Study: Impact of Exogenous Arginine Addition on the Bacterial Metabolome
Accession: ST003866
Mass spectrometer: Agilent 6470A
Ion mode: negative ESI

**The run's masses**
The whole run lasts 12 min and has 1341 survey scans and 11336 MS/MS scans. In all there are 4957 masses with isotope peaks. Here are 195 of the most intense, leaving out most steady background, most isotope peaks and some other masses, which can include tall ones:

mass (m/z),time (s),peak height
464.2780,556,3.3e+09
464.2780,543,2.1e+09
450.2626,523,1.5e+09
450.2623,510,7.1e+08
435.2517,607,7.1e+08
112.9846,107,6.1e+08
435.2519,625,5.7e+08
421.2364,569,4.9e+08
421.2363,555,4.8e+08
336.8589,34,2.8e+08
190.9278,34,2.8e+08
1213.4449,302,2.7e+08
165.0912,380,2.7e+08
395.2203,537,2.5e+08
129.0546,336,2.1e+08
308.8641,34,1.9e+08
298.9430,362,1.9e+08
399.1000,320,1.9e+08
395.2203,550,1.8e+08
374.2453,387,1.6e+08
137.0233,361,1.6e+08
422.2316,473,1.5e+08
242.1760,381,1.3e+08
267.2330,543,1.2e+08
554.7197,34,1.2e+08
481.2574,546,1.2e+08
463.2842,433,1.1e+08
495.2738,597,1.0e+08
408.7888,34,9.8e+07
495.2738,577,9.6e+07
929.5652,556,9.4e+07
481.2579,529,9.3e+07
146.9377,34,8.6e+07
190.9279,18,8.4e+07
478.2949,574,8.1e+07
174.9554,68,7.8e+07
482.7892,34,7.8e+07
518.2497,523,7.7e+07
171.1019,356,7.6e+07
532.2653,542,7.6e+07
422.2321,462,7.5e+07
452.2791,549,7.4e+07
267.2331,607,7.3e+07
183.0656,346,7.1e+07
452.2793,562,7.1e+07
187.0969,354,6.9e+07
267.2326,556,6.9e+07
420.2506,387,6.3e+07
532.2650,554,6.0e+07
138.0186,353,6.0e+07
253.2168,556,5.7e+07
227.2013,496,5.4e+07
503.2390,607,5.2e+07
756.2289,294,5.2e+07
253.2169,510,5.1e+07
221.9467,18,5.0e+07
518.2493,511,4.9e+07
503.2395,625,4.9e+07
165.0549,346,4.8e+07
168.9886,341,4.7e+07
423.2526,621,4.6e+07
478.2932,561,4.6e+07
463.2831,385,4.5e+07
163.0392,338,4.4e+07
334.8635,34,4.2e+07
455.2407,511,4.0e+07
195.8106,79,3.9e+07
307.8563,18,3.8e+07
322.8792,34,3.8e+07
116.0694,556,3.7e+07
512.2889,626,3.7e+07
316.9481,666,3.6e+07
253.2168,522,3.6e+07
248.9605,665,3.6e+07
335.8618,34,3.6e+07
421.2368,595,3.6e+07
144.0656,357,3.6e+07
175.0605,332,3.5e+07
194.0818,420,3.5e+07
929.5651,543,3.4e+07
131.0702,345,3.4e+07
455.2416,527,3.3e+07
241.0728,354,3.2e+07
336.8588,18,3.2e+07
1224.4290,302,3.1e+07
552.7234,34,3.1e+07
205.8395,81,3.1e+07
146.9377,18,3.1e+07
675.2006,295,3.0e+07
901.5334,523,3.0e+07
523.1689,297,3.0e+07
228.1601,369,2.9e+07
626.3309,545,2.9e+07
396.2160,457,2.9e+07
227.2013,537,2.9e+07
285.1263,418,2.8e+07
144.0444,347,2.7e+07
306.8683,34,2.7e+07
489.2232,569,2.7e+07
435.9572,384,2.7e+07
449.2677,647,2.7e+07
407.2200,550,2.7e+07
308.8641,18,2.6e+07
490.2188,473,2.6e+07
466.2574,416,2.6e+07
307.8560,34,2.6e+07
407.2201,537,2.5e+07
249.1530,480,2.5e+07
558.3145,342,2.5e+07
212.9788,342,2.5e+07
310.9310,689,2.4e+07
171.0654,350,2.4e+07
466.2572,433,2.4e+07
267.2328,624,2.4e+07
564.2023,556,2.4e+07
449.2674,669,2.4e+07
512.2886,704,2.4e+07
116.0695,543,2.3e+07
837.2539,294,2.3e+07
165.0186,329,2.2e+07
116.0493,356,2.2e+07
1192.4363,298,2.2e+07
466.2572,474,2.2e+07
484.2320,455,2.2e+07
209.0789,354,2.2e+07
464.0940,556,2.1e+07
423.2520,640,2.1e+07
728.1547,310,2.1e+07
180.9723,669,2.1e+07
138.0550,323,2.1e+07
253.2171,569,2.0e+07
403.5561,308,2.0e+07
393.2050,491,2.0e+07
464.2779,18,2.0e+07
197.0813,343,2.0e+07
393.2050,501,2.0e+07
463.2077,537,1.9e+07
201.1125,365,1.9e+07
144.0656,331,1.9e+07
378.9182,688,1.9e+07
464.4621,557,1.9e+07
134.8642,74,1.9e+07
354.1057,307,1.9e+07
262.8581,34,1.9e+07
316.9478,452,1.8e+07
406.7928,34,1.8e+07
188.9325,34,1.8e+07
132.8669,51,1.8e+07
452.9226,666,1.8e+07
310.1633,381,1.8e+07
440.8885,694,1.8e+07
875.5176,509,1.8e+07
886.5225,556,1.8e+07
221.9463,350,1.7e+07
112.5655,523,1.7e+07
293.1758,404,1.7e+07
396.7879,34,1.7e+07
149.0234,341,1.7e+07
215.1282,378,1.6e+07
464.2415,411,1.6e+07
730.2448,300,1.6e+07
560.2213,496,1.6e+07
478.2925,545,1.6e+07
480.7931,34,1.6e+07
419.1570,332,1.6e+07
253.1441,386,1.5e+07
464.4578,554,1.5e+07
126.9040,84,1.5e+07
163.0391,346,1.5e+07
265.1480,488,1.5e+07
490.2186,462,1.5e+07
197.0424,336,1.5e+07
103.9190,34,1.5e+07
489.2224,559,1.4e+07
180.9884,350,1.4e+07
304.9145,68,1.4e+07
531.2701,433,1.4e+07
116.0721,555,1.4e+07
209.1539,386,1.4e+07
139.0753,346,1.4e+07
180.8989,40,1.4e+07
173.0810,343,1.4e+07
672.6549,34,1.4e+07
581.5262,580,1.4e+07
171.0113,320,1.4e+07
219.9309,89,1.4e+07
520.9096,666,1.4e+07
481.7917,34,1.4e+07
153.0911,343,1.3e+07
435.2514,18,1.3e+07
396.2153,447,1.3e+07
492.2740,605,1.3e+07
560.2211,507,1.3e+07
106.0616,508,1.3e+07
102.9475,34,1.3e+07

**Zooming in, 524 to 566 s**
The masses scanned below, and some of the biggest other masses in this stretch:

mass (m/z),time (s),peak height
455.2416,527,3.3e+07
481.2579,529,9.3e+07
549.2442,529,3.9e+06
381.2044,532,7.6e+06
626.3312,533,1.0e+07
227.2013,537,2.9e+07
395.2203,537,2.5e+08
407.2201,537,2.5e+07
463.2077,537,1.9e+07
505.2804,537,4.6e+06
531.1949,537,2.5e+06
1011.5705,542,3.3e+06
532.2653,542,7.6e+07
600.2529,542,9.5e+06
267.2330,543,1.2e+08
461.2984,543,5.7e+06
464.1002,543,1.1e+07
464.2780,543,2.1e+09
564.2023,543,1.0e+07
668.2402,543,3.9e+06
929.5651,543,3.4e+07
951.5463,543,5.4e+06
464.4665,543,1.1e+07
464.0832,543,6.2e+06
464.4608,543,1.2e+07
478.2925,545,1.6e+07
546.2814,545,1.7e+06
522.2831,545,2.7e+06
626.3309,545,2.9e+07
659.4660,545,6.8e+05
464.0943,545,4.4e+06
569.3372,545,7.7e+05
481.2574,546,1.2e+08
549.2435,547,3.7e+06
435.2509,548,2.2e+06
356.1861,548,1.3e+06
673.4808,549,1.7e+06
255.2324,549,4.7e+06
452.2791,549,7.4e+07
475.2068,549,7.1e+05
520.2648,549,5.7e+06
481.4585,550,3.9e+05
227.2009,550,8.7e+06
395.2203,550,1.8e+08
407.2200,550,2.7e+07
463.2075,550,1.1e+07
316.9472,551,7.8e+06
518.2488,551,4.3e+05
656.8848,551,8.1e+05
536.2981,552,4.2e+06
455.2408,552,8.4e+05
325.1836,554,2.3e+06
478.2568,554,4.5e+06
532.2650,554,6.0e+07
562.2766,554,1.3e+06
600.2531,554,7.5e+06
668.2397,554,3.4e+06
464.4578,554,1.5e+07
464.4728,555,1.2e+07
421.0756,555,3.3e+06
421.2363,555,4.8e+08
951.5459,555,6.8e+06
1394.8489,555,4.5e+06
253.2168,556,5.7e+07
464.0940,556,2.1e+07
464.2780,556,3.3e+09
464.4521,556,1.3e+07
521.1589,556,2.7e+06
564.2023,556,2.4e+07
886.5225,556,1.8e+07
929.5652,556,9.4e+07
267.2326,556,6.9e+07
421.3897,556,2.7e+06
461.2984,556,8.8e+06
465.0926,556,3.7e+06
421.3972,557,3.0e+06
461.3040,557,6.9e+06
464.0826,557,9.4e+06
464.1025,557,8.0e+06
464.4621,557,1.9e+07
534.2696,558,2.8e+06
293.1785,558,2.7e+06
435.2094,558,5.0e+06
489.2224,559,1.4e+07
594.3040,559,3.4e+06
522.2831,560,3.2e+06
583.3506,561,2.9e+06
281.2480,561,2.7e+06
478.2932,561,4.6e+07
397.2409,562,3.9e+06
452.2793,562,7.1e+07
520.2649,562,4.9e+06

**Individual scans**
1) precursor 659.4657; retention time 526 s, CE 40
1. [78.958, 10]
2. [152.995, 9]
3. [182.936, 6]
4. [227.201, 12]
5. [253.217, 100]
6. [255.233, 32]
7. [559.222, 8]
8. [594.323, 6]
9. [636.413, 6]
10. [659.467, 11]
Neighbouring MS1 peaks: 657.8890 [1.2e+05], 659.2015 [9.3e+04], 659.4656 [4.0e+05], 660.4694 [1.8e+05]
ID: C36H68O8P-; most likely C36H69O8P as [M-H]-. No structure assigned. (p = 0.96). Class: Glycerophospholipids.
Peak assignments: m/z 659.467 precursor; m/z 255.233 C16H31O2-; m/z 253.217 C16H29O2-; m/z 227.201 C14H27O2-; m/z 152.995 C3H6O5P-; m/z 78.958 O3P-
Chance of each structure for C36H69O8P [M-H]-: CCCCC=CCCCCCCCCCC(=O)OC(COC(=O)CCCCCCCCCCCCCCC)COP(=O)(O)OC (29%); not listed (71%)

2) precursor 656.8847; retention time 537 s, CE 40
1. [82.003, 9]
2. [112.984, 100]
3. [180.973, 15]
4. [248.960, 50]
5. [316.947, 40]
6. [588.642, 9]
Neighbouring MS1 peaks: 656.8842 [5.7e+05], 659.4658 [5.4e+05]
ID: Likely inorganic or metal-containing ion. (p = 0.80)

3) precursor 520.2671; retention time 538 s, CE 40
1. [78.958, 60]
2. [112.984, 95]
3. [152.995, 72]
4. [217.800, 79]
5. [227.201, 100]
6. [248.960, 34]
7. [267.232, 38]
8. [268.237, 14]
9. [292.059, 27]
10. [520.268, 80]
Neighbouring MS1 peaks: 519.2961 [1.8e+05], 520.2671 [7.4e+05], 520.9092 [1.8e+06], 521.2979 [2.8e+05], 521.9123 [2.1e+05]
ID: Composition C24H43NO9P-; not identified further. This ion alone may not settle the call. (p = 0.91).
Peak assignments: m/z 520.268 precursor; m/z 292.059 C10H15NO7P-; m/z 267.232 C17H31O2-; m/z 227.201 C14H27O2-; m/z 152.995 C3H6O5P-; m/z 78.958 O3P-

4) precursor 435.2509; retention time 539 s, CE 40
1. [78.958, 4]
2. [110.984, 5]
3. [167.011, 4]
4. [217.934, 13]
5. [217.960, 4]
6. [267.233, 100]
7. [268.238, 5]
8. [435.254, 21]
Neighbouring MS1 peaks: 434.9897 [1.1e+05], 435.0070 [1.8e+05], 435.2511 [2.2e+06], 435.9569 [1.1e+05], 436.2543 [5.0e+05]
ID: Lipid LPA 18:1 (C21H41O7P, [M-H]-); chains and positions are not fixed. (p = 0.93).
Peak assignments: m/z 267.233 C17H31O2- (C4H9O5P lost); m/z 167.011 C4H8O5P-; m/z 110.984 CH4O4P-; m/z 78.958 O3P-

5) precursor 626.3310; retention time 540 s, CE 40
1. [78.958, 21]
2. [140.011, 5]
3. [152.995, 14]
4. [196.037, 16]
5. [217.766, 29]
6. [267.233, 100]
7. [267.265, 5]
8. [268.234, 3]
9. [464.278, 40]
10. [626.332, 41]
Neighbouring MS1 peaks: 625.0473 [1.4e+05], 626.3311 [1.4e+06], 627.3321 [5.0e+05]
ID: C28H53NO12P-; most likely C28H54NO12P as [M-H]-. No structure assigned. (p = 0.93). Class: Glycerophospholipids.
Peak assignments: m/z 626.332 precursor; m/z 464.278 C22H43NO7P- (C6H10O5 lost); m/z 267.265 C18H35O-; m/z 267.233 C17H31O2-; m/z 152.995 C3H6O5P-; m/z 140.011 C2H7NO4P-; m/z 78.958 O3P-

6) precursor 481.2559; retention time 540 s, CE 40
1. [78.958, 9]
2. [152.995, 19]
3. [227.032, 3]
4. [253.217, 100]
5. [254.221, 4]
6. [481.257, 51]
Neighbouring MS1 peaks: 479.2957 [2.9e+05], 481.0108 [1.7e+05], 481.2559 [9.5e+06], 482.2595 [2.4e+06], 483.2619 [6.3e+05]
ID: [M-H]- of LPG 16:1, C22H43O9P (rule-based lipid annotation).
Peak assignments: m/z 481.257 precursor; m/z 253.217 C16H29O2-; m/z 152.995 C3H6O5P-; m/z 78.958 O3P-

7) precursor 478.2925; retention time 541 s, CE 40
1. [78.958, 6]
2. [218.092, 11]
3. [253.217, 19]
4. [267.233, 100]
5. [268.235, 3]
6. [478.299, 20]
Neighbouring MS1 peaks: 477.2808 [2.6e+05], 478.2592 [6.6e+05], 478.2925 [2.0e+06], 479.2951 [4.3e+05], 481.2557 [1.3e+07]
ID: C23H45NO7P-; most likely C23H46NO7P as [M-H]-. No structure assigned. (p = 0.79). Class: Glycerophospholipids.
Peak assignments: m/z 267.233 C17H31O2-; m/z 253.217 C16H29O2-; m/z 218.092 C9H17NO3P-; m/z 78.958 O3P-
Chance of each structure for C23H46NO7P [M-H]-: CCCCCCCC=CCCCCCCCC(=O)OCC(O)COP(=O)(O)OCCNC (in silico) (13%); CCCCCCC1CC1CCCCCCCC(=O)OCC(O)COP(=O)(O)OCCNC (in silico) (3%); not listed (84%)

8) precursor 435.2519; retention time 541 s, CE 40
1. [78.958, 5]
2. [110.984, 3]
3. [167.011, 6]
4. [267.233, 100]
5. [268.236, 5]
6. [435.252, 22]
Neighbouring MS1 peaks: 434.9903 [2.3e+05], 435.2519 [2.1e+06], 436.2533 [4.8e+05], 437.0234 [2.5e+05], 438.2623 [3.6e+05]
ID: Lipid LPA 18:1 (C21H41O7P, [M-H]-); chains and positions are not fixed. (p = 0.94).
Peak assignments: m/z 435.252 precursor; m/z 267.233 C17H31O2- (C4H9O5P lost); m/z 167.011 C4H8O5P-; m/z 78.958 O3P-

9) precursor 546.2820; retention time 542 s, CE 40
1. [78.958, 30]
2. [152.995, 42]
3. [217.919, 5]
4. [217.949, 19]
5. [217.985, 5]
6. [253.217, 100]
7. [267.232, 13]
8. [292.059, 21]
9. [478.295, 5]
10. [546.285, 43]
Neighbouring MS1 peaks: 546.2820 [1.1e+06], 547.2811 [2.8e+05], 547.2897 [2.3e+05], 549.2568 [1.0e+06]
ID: Comes out with scan 7, and the two masses fit one molecule, C23H46NO7P, as [M-H]- there and [M-H+HCOONa]- here. From this scan alone: Candidate ion formulas, none certain: C26H45NO9P- 0.78. Top candidate: [M-H]- of C26H46NO9P. Under C26H45NO9P-: assigned ions: 267.232 C17H31O2-, 253.217 C16H29O2-, 217.985 C6H5NO6P-, 152.995 C3H6O5P-, 78.958 O3P-.

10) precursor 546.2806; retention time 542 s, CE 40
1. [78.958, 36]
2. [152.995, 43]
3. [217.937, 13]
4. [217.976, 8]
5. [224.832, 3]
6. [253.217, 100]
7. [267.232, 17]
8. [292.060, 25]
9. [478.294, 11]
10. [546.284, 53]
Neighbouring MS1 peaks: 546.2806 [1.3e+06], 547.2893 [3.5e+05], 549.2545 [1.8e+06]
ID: Elutes with scan 7, and the two masses fit one molecule, C23H46NO7P, as [M-H]- there and [M-H+HCOONa]- here. From this scan alone: Candidate ion formulas, none certain: C26H45NO9P- 0.60. Top candidate: [M-H]- of C26H46NO9P. Under C26H45NO9P-: fragment formulas: 267.232 C17H31O2-, 253.217 C16H29O2-, 152.995 C3H6O5P-, 78.958 O3P-.

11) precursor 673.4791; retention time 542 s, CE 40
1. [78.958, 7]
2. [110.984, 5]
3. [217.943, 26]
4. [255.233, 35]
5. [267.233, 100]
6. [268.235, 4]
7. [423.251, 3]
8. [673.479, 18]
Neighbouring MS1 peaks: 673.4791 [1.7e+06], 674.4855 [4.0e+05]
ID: C37H70O8P-; most likely C37H71O8P as [M-H]-. No structure assigned. (p = 0.97). Class: Glycerophospholipids.
Peak assignments: m/z 673.479 precursor; m/z 267.233 C17H31O2-; m/z 255.233 C16H31O2-; m/z 110.984 CH4O4P-; m/z 78.958 O3P-
Chance of each structure for C37H71O8P [M-H]-: CCCCCCCC=CCCCCCCCC(=O)OC(COC(=O)CCCCCCCCCCCCCCC)COP(=O)(O)OC (16%); not listed (84%)

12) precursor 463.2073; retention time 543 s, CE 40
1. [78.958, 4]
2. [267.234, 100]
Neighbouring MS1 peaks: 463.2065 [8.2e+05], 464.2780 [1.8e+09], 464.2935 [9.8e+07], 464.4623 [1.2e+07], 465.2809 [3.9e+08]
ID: No annotation. The spectrum may be mixed.

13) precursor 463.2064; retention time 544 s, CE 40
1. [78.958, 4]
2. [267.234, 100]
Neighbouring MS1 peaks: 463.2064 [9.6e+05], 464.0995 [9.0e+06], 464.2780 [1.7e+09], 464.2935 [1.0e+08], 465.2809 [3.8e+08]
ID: Not annotated. The spectrum may be mixed.

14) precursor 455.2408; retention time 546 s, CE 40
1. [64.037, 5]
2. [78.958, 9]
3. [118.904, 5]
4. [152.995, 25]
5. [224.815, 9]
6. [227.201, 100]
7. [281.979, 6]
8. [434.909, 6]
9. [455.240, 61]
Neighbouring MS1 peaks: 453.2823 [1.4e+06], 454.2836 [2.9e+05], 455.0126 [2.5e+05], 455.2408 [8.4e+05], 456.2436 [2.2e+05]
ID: Tentatively the lipid LPG 14:0 (C20H41O9P, [M-H]-). (p = 0.88).
Peak assignments: m/z 455.240 precursor; m/z 227.201 C14H27O2-; m/z 152.995 C3H6O5P-; m/z 78.958 O3P-

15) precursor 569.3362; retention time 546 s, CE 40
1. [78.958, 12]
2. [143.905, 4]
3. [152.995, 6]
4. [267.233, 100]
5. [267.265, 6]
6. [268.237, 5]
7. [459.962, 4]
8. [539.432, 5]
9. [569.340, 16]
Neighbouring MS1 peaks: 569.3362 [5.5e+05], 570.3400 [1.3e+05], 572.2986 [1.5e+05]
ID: Candidate ion formulas, none certain: C27H55O8P2- 0.51. Top candidate: [M-H]- of C27H56O8P2. Under C27H55O8P2-: assigned ions: 267.265 C18H35O-, 152.995 C3H6O5P-, 78.958 O3P-.

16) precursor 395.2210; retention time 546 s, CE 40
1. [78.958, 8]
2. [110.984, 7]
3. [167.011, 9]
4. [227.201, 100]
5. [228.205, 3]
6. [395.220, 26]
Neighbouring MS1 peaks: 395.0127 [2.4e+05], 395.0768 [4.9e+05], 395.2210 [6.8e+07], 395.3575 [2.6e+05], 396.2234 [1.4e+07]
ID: C18H36O7P-; most likely C18H37O7P as [M-H]-. No structure assigned. (p = 0.98). Class: Glycerophospholipids.
Peak assignments: m/z 395.220 precursor; m/z 227.201 C14H27O2- (C4H9O5P lost); m/z 167.011 C4H8O5P-; m/z 110.984 CH4O4P-; m/z 78.958 O3P-
Chance of each structure for C18H37O7P [M-H]-: CCCCCCCCCCCCCC(=O)OCC(O)COP(=O)(O)OC (in silico) (14%); (2-methoxy-3-phosphonooxypropyl) tetradecanoate, CCCCCCCCCCCCCC(=O)OCC(COP(=O)(O)O)OC (5%); CCCCCCCCCCCCCC(=O)OC(CO)COP(=O)(O)OC (in silico) (4%); not listed (77%)

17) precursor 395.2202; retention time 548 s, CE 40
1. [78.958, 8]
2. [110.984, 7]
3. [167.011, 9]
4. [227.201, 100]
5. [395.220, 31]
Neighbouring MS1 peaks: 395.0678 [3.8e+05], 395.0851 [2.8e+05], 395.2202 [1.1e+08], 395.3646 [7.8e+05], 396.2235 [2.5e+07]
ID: C18H36O7P-; most likely C18H37O7P as [M-H]-. No structure assigned. (p = 0.98). Class: Glycerophospholipids.
Peak assignments: m/z 395.220 precursor; m/z 227.201 C14H27O2- (C4H9O5P lost); m/z 167.011 C4H8O5P-; m/z 110.984 CH4O4P-; m/z 78.958 O3P-
Chance of each structure for C18H37O7P [M-H]-: CCCCCCCCCCCCCC(=O)OCC(O)COP(=O)(O)OC (in silico) (14%); (2-methoxy-3-phosphonooxypropyl) tetradecanoate, CCCCCCCCCCCCCC(=O)OCC(COP(=O)(O)O)OC (5%); CCCCCCCCCCCCCC(=O)OC(CO)COP(=O)(O)OC (in silico) (4%); not listed (77%)

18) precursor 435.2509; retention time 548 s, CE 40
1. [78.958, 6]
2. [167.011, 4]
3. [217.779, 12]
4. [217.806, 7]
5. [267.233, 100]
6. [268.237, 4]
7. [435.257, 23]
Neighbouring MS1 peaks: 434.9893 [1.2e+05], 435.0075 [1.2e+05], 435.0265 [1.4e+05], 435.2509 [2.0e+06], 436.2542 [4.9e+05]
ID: Lipid LPA 18:1 (C21H41O7P, [M-H]-); chains and positions are not fixed. (p = 0.93).
Peak assignments: m/z 267.233 C17H31O2- (C4H9O5P lost); m/z 78.958 O3P-

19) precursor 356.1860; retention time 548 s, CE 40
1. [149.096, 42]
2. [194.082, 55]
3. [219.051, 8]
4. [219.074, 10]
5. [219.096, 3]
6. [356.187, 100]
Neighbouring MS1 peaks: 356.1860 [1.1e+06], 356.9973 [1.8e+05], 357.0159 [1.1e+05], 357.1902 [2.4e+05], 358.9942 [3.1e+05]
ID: Ion formula probably C21H26NO4-. (p = 0.64).
Peak assignments: m/z 356.187 precursor; m/z 194.082 C10H12NO3- (C11H14O lost); m/z 149.096 C10H13O-

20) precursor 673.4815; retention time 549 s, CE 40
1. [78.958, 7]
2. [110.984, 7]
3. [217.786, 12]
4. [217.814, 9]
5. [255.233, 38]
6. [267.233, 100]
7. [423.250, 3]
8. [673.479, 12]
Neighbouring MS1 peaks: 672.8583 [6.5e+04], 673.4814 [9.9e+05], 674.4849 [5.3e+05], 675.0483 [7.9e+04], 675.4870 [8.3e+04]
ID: C37H70O8P-; most likely C37H71O8P as [M-H]-. No structure assigned. (p = 0.98). Class: Glycerophospholipids.
Peak assignments: m/z 673.479 precursor; m/z 267.233 C17H31O2-; m/z 255.233 C16H31O2-; m/z 110.984 CH4O4P-; m/z 78.958 O3P-
Chance of each structure for C37H71O8P [M-H]-: CCCCCCCC=CCCCCCCCC(=O)OC(COC(=O)CCCCCCCCCCCCCCC)COP(=O)(O)OC (16%); not listed (84%)

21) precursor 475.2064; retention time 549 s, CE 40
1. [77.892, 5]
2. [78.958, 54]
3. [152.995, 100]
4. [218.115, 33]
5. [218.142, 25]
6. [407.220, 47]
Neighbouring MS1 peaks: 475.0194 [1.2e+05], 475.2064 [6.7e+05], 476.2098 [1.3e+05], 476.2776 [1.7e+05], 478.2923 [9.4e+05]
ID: Tentatively the lipid LPA 16:1 (C19H37O7P, [M-H+HCOONa]-). This ion alone may not settle the call. (p = 0.65).
Peak assignments: m/z 78.958 O3P-

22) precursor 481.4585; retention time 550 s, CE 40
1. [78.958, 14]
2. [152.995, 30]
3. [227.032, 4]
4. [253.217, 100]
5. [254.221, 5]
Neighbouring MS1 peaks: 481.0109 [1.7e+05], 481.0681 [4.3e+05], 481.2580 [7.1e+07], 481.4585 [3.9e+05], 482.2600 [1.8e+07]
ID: Candidate ion formulas, none certain: C31H61O3- 0.52. Top candidate: [M-H]- of C31H62O3. The spectrum may be mixed.

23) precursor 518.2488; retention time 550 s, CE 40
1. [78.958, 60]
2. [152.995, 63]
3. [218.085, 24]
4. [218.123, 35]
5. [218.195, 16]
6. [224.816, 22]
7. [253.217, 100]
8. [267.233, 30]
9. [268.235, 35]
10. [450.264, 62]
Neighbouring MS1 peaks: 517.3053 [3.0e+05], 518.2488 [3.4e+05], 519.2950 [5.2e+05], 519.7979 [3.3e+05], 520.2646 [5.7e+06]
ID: Ion formula probably C24H41NO9P-. This ion alone may not settle the call. (p = 0.82).
Peak assignments: m/z 267.233 C17H31O2-; m/z 253.217 C16H29O2-; m/z 152.995 C3H6O5P-; m/z 78.958 O3P-

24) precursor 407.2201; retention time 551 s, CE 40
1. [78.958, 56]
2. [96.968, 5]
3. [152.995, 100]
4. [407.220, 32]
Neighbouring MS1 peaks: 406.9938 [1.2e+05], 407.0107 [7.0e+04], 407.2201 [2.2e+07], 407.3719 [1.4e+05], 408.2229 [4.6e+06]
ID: Elutes with scan 21, and the two masses fit one molecule, C19H37O7P, as [M-H+HCOONa]- there and [M-H]- here. Lipid LPA 16:1 (C19H37O7P, [M-H]-); chains and positions are not fixed. (p = 0.96).
Peak assignments: m/z 407.220 precursor; m/z 152.995 C3H6O5P-; m/z 96.968 H2O4P-; m/z 78.958 O3P-

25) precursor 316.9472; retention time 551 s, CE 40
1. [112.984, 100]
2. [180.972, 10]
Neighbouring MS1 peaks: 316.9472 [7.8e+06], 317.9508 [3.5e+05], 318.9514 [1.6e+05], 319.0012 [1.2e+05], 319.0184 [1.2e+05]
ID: Probably not a sample metabolite as such: salt cluster ion, C5HO6F6Na2-. (p = 0.95)

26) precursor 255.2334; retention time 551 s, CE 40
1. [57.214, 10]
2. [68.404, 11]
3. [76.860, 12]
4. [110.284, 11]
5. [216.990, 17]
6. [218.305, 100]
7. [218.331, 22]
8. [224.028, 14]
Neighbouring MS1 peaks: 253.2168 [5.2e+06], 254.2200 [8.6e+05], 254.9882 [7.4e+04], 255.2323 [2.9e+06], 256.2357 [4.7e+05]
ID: Composition C16H31O2-; not identified further. Possibly formed in the source. Some main peaks are unassigned, so the spectrum may be mixed.

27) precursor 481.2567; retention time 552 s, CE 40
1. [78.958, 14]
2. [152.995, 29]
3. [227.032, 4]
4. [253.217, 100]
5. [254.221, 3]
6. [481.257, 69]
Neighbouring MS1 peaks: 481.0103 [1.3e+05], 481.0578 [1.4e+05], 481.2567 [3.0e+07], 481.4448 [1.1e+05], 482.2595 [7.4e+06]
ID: LPG 16:1, C22H43O9P, [M-H]-; lysophosphatidylglycerol by its class-specific fragments.
Peak assignments: m/z 481.257 precursor; m/z 253.217 C16H29O2-; m/z 152.995 C3H6O5P-; m/z 78.958 O3P-

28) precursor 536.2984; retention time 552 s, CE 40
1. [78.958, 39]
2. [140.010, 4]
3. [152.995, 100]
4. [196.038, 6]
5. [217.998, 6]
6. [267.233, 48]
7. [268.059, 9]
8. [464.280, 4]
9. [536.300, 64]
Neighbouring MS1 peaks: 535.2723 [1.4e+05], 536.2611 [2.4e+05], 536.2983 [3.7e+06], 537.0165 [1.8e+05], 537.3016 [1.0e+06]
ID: Likely the lipid LPS 19:1 (C25H48NO9P, [M-H]-). (p = 0.88).
Peak assignments: m/z 536.300 precursor; m/z 267.233 C17H31O2-; m/z 152.995 C3H6O5P-; m/z 78.958 O3P-

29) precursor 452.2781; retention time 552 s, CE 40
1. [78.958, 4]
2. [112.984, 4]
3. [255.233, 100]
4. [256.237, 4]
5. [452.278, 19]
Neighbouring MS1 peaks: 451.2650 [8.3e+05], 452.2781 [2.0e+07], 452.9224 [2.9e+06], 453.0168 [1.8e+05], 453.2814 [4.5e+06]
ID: lysophosphatidylethanolamine; LPE 16:0; C21H44NO7P; [M-H]-.
Peak assignments: m/z 452.278 precursor; m/z 255.233 C16H31O2- (C5H12NO5P lost)

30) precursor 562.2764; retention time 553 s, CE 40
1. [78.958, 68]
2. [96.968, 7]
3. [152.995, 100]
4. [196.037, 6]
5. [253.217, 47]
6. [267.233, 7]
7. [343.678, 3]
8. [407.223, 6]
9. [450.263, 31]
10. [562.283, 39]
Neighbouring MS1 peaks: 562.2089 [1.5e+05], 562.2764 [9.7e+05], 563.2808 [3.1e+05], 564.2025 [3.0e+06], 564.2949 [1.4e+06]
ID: Candidate ion formulas, none certain: C26H45NO10P- 0.55. Top candidate: [M-H]- of C26H46NO10P. Under C26H45NO10P-: fragments: 450.263 C21H41NO7P-, 267.233 C17H31O2-, 253.217 C16H29O2-, 152.995 C3H6O5P-, 96.968 H2O4P-, 78.958 O3P-.

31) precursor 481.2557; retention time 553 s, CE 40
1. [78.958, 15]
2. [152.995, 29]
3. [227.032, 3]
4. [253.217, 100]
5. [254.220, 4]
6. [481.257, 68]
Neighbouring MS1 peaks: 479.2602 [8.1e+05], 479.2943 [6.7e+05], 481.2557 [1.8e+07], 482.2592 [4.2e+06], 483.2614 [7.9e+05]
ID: Lipid: LPG 16:1 (C22H43O9P, [M-H]-). Double-bond position and branching are not determined.
Peak assignments: m/z 481.257 precursor; m/z 253.217 C16H29O2-; m/z 152.995 C3H6O5P-; m/z 78.958 O3P-

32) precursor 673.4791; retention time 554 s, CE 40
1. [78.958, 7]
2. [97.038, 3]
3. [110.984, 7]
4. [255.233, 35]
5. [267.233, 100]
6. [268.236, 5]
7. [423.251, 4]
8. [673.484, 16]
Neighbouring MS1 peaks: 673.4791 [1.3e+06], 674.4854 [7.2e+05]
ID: C37H70O8P-; most likely C37H71O8P as [M-H]-. No structure assigned. (p = 0.99). Class: Glycerophospholipids.
Peak assignments: m/z 673.484 precursor; m/z 423.251 C20H40O7P-; m/z 267.233 C17H31O2-; m/z 255.233 C16H31O2-; m/z 110.984 CH4O4P-; m/z 78.958 O3P-
Chance of each structure for C37H71O8P [M-H]-: CCCCCCCC=CCCCCCCCC(=O)OC(COC(=O)CCCCCCCCCCCCCCC)COP(=O)(O)OC (16%); not listed (84%)

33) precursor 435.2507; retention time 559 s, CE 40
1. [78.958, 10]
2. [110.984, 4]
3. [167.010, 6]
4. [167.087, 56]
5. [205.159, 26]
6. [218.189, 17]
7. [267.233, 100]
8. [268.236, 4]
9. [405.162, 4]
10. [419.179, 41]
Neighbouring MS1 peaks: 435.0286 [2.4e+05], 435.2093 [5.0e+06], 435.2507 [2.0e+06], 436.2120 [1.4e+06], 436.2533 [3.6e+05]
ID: C21H40O7P-; most likely C21H41O7P as [M-H]-. No structure assigned. (p = 0.85) Class: Glycerophospholipids. The spectrum may be mixed.
Peak assignments: m/z 267.233 C17H31O2- (C4H9O5P lost); m/z 205.159 C14H21O-; m/z 167.087 C13H11-; m/z 167.010 C4H8O5P-; m/z 78.958 O3P-
Chance of each structure for C21H41O7P [M-H]-: CCCCCCCC=CCCCCCCCC(=O)OCC(O)COP(=O)(O)OC (in silico) (14%); not listed (86%)

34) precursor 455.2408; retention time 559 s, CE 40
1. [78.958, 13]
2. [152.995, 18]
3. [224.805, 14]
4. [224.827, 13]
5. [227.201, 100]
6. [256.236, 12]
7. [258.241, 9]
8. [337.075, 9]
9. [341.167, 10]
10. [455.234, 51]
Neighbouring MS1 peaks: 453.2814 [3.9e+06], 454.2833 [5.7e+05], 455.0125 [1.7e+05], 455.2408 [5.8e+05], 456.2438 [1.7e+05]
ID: Tentatively the lipid LPG 14:0 (C20H41O9P, [M-H]-). A better scan would help confirm this. (p = 0.60).
Peak assignments: m/z 455.234 precursor; m/z 227.201 C14H27O2-; m/z 152.995 C3H6O5P-; m/z 78.958 O3P-

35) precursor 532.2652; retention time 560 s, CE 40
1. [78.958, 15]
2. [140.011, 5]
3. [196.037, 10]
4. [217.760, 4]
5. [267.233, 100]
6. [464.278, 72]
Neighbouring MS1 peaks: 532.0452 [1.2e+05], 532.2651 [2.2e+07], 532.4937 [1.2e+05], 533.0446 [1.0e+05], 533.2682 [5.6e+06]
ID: Ion formula probably C25H43NO9P-. This ion alone may not settle the call. (p = 0.71).
Peak assignments: m/z 267.233 C17H31O2-; m/z 140.011 C2H7NO4P-; m/z 78.958 O3P-

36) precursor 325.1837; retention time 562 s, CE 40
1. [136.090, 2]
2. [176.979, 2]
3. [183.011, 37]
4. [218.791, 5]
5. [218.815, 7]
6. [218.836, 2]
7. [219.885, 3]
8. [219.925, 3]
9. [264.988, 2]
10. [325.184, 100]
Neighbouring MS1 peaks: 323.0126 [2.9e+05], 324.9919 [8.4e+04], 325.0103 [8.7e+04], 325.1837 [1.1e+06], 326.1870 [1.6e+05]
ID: C18H29O3S-; most likely C18H30O3S as [M-H]-. No structure assigned. (p = 0.93). Class: Benzene and substituted derivatives. A better scan would help confirm this.
Peak assignments: m/z 325.184 precursor; m/z 183.011 C8H7O3S- (C10H22 lost)
Chance of each structure for C18H30O3S [M-H]-: 4-dodecan-3-ylbenzenesulfonic acid, CCCCCCCCCC(CC)c1ccc(S(=O)(=O)O)cc1 (16%); 4-dodecan-6-ylbenzenesulfonic acid, CCCCCCC(CCCCC)c1ccc(S(=O)(=O)O)cc1 (11%); 4-dodecan-2-ylbenzenesulfonic acid, CCCCCCCCCCC(C)c1ccc(S(=O)(=O)O)cc1 (6%); Dodecylbenzenesulfonic acid, CCCCCCCCCCCCc1ccc(S(=O)(=O)O)cc1 (5%); not listed (62%)

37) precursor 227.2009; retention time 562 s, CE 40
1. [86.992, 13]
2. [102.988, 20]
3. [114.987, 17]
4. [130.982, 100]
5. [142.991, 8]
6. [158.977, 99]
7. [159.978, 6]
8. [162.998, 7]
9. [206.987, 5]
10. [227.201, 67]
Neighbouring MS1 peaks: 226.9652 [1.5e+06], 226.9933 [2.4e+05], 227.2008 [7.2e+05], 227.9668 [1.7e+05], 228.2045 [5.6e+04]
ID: This mass peaks at the same time as that of scan 16, which has this ion among its fragments, so it may be a piece formed before the scan. Without that clue: Ion formula probably C14H27O2-. A better scan would help confirm this. Some main peaks are unassigned, so the spectrum may be mixed. The spectrum may be mixed.

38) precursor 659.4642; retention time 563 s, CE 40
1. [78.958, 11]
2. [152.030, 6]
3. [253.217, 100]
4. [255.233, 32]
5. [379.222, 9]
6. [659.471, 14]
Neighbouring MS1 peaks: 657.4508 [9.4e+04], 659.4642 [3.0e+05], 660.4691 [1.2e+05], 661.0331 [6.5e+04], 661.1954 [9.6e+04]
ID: C36H68O8P-; most likely C36H69O8P as [M-H]-. No structure assigned. (p = 0.98). Class: Glycerophospholipids.
Peak assignments: m/z 379.222 C18H36O6P-; m/z 255.233 C16H31O2-; m/z 253.217 C16H29O2-; m/z 78.958 O3P-
Chance of each structure for C36H69O8P [M-H]-: CCCCC=CCCCCCCCCCC(=O)OC(COC(=O)CCCCCCCCCCCCCCC)COP(=O)(O)OC (29%); not listed (71%)

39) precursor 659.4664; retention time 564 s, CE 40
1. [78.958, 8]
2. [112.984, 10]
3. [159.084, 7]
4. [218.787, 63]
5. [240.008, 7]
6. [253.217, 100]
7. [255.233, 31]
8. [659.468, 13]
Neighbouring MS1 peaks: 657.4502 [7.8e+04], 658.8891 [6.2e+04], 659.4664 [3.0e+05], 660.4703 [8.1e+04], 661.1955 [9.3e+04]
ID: C36H68O8P-; most likely C36H69O8P as [M-H]-. No structure assigned. (p = 0.94). Class: Glycerophospholipids.
Peak assignments: m/z 659.468 precursor; m/z 255.233 C16H31O2-; m/z 253.217 C16H29O2-; m/z 78.958 O3P-
Chance of each structure for C36H69O8P [M-H]-: CCCCC=CCCCCCCCCCC(=O)OC(COC(=O)CCCCCCCCCCCCCCC)COP(=O)(O)OC (29%); not listed (71%)

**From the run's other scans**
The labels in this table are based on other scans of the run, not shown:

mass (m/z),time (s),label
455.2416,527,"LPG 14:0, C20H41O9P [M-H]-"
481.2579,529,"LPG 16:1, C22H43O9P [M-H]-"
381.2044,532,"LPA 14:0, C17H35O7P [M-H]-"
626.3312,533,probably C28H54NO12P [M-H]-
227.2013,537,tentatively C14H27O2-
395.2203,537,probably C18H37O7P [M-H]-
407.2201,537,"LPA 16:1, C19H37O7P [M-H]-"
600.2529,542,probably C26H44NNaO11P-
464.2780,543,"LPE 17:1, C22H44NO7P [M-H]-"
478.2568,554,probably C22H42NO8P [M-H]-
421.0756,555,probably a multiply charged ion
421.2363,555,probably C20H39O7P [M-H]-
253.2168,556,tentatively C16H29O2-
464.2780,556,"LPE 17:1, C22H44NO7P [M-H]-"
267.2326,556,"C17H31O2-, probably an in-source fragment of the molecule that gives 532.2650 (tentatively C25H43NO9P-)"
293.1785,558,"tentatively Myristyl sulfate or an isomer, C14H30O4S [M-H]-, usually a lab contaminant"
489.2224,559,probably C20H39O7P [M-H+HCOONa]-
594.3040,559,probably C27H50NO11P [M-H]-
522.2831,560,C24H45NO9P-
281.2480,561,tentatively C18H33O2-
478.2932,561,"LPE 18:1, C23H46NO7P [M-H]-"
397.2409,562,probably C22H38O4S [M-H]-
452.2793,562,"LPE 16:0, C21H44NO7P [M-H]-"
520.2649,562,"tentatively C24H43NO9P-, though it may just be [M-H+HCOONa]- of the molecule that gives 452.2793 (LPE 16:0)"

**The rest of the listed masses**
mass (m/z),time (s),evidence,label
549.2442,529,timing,probably [M-H+HCOONa]- of the molecule that gives 481.2579 (LPG 16:1)
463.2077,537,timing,probably [M-H+HCOONa]- of the molecule that gives 395.2203 (C18H37O7P)
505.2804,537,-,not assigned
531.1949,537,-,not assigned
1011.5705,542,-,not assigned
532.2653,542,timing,probably [M-H+HCOONa]- of the molecule that gives 464.2780 (LPE 17:1)
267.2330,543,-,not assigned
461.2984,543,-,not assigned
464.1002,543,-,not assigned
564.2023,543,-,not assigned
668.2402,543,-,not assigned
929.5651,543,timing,probably [2M-H]- of the molecule that gives 464.2780 (LPE 17:1)
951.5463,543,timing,probably [2M+Na-2H]- of the molecule that gives 464.2780 (LPE 17:1)
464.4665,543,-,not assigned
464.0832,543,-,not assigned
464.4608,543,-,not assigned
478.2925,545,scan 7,probably C23H46NO7P [M-H]-
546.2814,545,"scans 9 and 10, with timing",probably [M-H+HCOONa]- of the molecule that gives 478.2925 (C23H46NO7P)
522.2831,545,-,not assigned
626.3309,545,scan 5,probably C28H54NO12P [M-H]-
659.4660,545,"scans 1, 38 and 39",probably C36H69O8P [M-H]-
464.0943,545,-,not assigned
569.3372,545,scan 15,not assigned
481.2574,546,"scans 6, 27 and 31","LPG 16:1, C22H43O9P [M-H]-"
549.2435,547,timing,probably [M-H+HCOONa]- of the molecule that gives 481.2574 (LPG 16:1)
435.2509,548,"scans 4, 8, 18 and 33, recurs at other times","LPA 18:1, C21H41O7P [M-H]- (perhaps background, or a peak's tail)"
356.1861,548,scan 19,tentatively C21H26NO4-
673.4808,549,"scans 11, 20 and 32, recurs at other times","probably C37H71O8P [M-H]- (perhaps background, or a peak's tail)"
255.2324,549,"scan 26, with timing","C16H31O2-, probably an in-source fragment of the molecule that gives 452.2791 (LPE 16:0)"
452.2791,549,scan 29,"LPE 16:0, C21H44NO7P [M-H]-"
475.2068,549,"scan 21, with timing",probably [M-H+HCOONa]- of the molecule that gives 407.2200 (LPA 16:1)
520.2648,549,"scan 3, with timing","probably C24H43NO9P-, though it may just be [M-H+HCOONa]- of the molecule that gives 452.2791 (LPE 16:0)"
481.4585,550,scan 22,not assigned
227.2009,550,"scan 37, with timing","C14H27O2-, probably an in-source fragment of the molecule that gives 395.2203 (C18H37O7P)"
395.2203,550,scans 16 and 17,probably C18H37O7P [M-H]-
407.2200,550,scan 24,"LPA 16:1, C19H37O7P [M-H]-"
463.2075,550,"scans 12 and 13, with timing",probably [M-H+HCOONa]- of the molecule that gives 395.2203 (C18H37O7P)
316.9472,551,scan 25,probably a salt cluster ion
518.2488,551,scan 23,tentatively C24H41NO9P-
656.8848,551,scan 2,probably an inorganic or metal-containing ion
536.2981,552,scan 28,"likely LPS 19:1, C25H48NO9P [M-H]-"
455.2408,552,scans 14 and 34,"tentatively LPG 14:0, C20H41O9P [M-H]-"
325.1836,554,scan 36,probably C18H30O3S [M-H]-
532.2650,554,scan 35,tentatively C25H43NO9P-
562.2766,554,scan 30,not assigned
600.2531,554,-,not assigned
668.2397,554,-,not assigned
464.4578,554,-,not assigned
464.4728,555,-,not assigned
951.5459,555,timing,probably [2M+Na-2H]- of the molecule that gives 464.2780 (LPE 17:1)
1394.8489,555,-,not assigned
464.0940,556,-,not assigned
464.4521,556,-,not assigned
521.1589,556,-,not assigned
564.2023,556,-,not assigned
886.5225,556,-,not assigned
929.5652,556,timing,probably [2M-H]- of the molecule that gives 464.2780 (LPE 17:1)
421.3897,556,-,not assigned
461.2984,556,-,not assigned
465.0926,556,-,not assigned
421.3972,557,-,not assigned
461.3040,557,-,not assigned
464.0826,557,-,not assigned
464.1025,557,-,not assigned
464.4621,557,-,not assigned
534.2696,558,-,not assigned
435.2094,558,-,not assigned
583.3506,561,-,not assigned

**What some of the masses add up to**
- At 529 s, 2 masses probably come from one molecule, LPG 16:1 (C22H43O9P): 481.2579 [M-H]- and 549.2442 [M-H+HCOONa]-.
- At 537 s, 2 masses probably come from one molecule, C18H37O7P: 395.2203 [M-H]- and 463.2077 [M-H+HCOONa]-.
- At 543 s, 4 masses probably come from one molecule, LPE 17:1 (C22H44NO7P): 464.2780 [M-H]-, 532.2653 [M-H+HCOONa]-, 929.5651 [2M-H]- and 951.5463 [2M+Na-2H]-.
- At 545 s, 2 masses probably come from one molecule, C23H46NO7P: 478.2925 [M-H]- and 546.2814 [M-H+HCOONa]-.
- At 546 s, 2 masses probably come from one molecule, LPG 16:1 (C22H43O9P): 481.2574 [M-H]- and 549.2435 [M-H+HCOONa]-.
- At 549 s, 2 masses probably come from one molecule, LPE 16:0 (C21H44NO7P): 452.2791 [M-H]- and 255.2324 fragment.
- At 550 s, 2 masses probably come from one molecule, LPA 16:1 (C19H37O7P): 407.2200 [M-H]- and 475.2068 [M-H+HCOONa]-.
- At 550 s, 3 masses probably come from one molecule, C18H37O7P: 395.2203 [M-H]-, 463.2075 [M-H+HCOONa]- and 227.2009 fragment.
- At 556 s, 3 masses probably come from one molecule, LPE 17:1 (C22H44NO7P): 464.2780 [M-H]-, 929.5652 [2M-H]- and 951.5459 [2M+Na-2H]-.